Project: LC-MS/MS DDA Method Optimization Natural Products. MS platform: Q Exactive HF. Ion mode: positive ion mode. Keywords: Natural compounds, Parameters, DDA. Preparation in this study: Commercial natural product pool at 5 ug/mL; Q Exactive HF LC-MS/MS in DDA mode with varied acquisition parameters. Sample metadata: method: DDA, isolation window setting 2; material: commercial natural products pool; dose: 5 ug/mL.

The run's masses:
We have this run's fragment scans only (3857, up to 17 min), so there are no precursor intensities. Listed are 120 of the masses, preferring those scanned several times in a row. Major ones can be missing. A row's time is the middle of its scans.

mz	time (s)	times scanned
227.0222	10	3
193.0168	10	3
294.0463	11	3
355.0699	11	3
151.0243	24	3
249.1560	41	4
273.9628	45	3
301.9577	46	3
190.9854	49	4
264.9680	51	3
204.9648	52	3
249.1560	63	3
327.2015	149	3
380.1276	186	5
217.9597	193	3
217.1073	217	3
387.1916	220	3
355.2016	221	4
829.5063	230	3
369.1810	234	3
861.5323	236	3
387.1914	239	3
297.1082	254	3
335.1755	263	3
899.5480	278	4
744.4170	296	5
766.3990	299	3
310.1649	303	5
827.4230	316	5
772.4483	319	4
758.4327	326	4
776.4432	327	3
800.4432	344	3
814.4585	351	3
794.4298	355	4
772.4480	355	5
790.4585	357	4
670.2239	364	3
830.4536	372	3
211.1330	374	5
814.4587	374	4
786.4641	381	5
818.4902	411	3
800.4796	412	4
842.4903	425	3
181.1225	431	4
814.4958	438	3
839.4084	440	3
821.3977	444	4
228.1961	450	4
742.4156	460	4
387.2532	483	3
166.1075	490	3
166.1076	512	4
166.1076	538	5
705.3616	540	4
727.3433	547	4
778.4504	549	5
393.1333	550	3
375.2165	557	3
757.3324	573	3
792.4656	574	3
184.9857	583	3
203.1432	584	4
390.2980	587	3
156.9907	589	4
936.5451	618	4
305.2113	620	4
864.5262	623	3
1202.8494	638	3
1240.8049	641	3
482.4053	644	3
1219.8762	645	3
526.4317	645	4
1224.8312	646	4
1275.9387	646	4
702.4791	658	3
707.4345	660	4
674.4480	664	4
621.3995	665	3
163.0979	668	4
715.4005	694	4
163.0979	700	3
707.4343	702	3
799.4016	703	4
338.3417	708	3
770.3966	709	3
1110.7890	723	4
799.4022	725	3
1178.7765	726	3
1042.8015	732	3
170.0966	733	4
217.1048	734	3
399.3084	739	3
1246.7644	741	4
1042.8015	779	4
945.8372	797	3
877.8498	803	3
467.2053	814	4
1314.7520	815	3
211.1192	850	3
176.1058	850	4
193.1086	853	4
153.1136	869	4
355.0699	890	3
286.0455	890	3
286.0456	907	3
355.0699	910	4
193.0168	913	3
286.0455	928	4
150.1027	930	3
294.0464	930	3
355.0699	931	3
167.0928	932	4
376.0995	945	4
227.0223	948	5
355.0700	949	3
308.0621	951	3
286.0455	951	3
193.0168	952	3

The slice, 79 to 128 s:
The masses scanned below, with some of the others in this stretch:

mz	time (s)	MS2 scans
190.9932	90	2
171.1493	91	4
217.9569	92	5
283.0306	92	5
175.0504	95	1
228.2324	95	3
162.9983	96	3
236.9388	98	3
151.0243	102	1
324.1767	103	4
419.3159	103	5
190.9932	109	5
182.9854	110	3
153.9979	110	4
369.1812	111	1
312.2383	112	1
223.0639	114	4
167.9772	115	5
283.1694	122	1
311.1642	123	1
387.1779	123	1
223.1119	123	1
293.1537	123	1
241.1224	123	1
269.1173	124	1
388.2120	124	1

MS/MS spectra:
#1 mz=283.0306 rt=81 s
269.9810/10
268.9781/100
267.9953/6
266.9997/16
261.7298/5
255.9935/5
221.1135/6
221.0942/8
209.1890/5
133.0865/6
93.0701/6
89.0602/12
Reads as inorganic or metal-containing ion. Confidence 0.80.

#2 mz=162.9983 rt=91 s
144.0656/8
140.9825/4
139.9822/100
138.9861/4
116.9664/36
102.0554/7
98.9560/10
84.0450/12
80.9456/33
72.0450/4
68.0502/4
Reads as inorganic or metal-containing ion. Confidence 0.80.

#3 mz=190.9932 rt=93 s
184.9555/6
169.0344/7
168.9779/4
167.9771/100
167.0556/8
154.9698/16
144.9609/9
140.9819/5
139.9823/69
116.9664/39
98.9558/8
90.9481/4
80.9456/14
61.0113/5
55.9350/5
Reads as inorganic or metal-containing ion. Confidence 0.80.

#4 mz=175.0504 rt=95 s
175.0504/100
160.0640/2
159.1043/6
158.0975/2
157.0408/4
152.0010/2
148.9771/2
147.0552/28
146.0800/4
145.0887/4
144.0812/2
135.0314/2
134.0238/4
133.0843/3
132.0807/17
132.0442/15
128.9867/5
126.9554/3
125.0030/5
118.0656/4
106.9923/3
Tentatively Toluene diisocyanate, Cc1ccc(N=C=O)cc1N=C=O (C9H6N2O2, [M+H]+). Confidence 0.61.
Possible structures for C9H6N2O2 [M+H]+ (probability): Toluene diisocyanate, Cc1ccc(N=C=O)cc1N=C=O 0.61; toluene 2,6-diisocyanate, Cc1c(N=C=O)cccc1N=C=O 0.16; something else 0.23
Annotated peaks: m/z 132.0442 C8H6NO+ (loss of HNCO); m/z 134.0238 C7H4NO2+ (loss of C2H3N); m/z 147.0552 C8H7N2O+ (loss of CO); m/z 157.0408 C9H5N2O+ (loss of H2O); m/z 175.0504 precursor

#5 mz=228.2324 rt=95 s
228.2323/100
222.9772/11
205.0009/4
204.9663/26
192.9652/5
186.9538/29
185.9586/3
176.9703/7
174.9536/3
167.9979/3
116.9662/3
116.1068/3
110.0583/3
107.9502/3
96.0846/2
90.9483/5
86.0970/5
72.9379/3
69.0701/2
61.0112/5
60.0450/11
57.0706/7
Best ion formula, uncertain: C14H30NO+.

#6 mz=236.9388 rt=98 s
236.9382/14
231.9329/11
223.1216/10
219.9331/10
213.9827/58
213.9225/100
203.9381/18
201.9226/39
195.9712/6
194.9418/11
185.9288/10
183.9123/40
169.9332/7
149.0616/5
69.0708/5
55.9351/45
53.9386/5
Reads as inorganic or metal-containing ion. Confidence 0.80.

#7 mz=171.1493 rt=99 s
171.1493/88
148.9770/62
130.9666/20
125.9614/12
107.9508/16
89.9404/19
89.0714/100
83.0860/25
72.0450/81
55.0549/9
[M+H]+ of C9H18N2O; a weak lead is 3-Cyclohexyl-1,1-dimethylurea, CN(C)C(=O)NC1CCCCC1 or something close to it. Confidence 0.56.
Possible structures for C9H18N2O [M+H]+ (probability): 3-Cyclohexyl-1,1-dimethylurea, CN(C)C(=O)NC1CCCCC1 0.47; something else 0.53
Annotated peaks: m/z 55.0549 C4H7+ (loss of C5H12N2O); m/z 72.0450 C3H6NO+ (loss of C6H13N); m/z 83.0860 C6H11+ (loss of C3H8N2O); m/z 89.0714 C3H9N2O+ (loss of C6H10); m/z 171.1493 precursor

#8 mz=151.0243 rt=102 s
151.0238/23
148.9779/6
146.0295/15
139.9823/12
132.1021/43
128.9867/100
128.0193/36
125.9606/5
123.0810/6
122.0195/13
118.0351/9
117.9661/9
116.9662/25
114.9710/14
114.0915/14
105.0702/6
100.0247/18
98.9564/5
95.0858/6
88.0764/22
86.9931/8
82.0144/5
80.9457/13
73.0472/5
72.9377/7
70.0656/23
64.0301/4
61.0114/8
No confident match or formula.

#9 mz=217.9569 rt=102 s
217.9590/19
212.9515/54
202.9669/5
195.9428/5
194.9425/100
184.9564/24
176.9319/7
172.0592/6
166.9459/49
Reads as inorganic or metal-containing ion. Confidence 0.80.

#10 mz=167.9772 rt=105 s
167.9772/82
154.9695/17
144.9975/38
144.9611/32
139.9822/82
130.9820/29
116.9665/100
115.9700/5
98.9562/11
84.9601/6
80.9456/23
Reads as inorganic or metal-containing ion. Confidence 0.80.

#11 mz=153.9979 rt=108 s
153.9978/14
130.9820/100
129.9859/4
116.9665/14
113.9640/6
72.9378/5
Reads as inorganic or metal-containing ion. Confidence 0.80.

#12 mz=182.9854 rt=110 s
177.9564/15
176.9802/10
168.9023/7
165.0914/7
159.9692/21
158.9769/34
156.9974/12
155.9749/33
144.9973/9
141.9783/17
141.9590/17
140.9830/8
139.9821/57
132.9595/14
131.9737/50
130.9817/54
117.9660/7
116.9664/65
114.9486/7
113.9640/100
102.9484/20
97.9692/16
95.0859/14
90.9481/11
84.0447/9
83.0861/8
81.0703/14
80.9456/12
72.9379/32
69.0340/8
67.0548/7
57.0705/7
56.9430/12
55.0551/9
Reads as inorganic or metal-containing ion. Confidence 0.80.

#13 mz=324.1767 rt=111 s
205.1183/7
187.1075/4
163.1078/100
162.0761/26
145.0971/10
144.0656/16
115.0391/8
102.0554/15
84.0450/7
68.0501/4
C12H26N3O7+; most likely C12H25N3O7 as [M+H]+. No structure assigned. Confidence 0.99. Likely class: Organooxygen compounds.
Possible structures for C12H25N3O7 [M+H]+ (probability): 4-O-(6-Amino-6-deoxy-glucopyranosyl)-2-deoxy-streptamine, NCC1OC(OC2C(N)CC(N)C(O)C2O)C(O)C(O)C1O 0.27; Paromamine, NC1CC(N)C(OC2OC(CO)C(O)C(O)C2N)C(O)C1O 0.21; Tobramycin, fragment AB or degraded, NC1CC(N)C(OC2OC(CO)C(O)C(N)C2O)C(O)C1O 0.10; something else 0.42
Annotated peaks: m/z 68.0501 C4H6N+; m/z 84.0450 C4H6NO+; m/z 102.0554 C4H8NO2+; m/z 115.0391 C5H7O3+; m/z 144.0656 C6H10NO3+ (loss of C6H16N2O4); m/z 145.0971 C6H13N2O2+ (loss of C6H13NO5); m/z 162.0761 C6H12NO4+ (loss of C6H14N2O3); m/z 163.1078 C6H15N2O3+ (loss of C6H11NO4); m/z 187.1075 C8H15N2O3+ (loss of C4H11NO4); m/z 205.1183 C8H17N2O4+ (loss of C4H9NO3)

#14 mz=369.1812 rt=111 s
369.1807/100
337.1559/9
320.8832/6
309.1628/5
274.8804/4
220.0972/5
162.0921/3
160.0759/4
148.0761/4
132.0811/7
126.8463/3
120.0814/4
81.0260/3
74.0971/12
Ion formula C21H25N2O4+; adduct and structure open. Confidence 0.99.
Annotated peaks: m/z 74.0971 C4H12N+; m/z 120.0814 C8H10N+; m/z 132.0811 C9H10N+; m/z 148.0761 C9H10NO+; m/z 160.0759 C10H10NO+; m/z 162.0921 C10H12NO+; m/z 220.0972 C12H14NO3+ (loss of C9H11NO); m/z 337.1559 C20H21N2O3+ (loss of CH4O); m/z 369.1807 precursor

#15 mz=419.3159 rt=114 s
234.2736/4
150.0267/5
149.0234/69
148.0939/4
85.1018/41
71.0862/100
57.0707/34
C26H43O4+; most likely C26H42O4 as [M+H]+. No structure assigned. Confidence 0.98. Likely class: Benzene and substituted derivatives.
Annotated peaks: m/z 57.0707 C4H9+; m/z 71.0862 C5H11+; m/z 85.1018 C6H13+; m/z 149.0234 C8H5O3+

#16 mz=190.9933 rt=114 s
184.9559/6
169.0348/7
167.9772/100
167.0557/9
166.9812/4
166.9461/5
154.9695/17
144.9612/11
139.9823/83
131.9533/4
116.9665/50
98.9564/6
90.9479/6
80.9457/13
Reads as inorganic or metal-containing ion. Confidence 0.80.

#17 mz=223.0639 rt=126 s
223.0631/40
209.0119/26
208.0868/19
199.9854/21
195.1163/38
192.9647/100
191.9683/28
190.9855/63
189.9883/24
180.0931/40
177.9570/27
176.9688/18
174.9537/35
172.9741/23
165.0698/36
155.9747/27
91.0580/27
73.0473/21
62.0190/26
Likely calcium adduct ion: CaC10H15O3+. A better scan would help confirm this. Confidence 0.72.

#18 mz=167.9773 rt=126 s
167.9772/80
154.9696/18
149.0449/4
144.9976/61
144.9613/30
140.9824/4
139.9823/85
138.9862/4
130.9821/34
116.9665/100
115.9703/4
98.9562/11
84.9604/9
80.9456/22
Reads as inorganic or metal-containing ion. Confidence 0.80.

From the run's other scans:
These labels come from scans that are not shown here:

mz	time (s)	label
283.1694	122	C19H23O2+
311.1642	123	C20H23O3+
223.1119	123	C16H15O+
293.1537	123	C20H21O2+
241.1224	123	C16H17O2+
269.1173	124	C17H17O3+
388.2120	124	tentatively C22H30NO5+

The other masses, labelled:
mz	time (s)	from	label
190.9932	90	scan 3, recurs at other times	probably an inorganic or metal-containing ion (perhaps background, or a peak's tail)
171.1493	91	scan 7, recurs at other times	tentatively 3-Cyclohexyl-1,1-dimethylurea or an isomer, C9H18N2O [M+H]+ (perhaps background, or a peak's tail)
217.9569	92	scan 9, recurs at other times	probably an inorganic or metal-containing ion (perhaps background, or a peak's tail)
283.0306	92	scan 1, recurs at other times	probably an inorganic or metal-containing ion (perhaps background, or a peak's tail)
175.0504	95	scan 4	tentatively Toluene diisocyanate, C9H6N2O2 [M+H]+, usually a lab contaminant
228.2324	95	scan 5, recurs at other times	tentatively C14H30NO+ (perhaps background, or a peak's tail)
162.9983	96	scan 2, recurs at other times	probably an inorganic or metal-containing ion (perhaps background, or a peak's tail)
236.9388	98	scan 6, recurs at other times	probably an inorganic or metal-containing ion (perhaps background, or a peak's tail)
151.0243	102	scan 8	unlabelled
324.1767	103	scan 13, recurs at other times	probably C12H25N3O7 [M+H]+ (perhaps background, or a peak's tail)
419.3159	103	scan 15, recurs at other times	probably C26H42O4 [M+H]+ (perhaps background, or a peak's tail)
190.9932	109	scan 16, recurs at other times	probably an inorganic or metal-containing ion (perhaps background, or a peak's tail)
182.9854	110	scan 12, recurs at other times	probably an inorganic or metal-containing ion (perhaps background, or a peak's tail)
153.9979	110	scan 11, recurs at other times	probably an inorganic or metal-containing ion (perhaps background, or a peak's tail)
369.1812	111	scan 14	C21H25N2O4+
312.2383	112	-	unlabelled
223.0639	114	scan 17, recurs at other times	probably a calcium adduct ion (perhaps background, or a peak's tail)
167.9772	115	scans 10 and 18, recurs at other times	probably an inorganic or metal-containing ion (perhaps background, or a peak's tail)
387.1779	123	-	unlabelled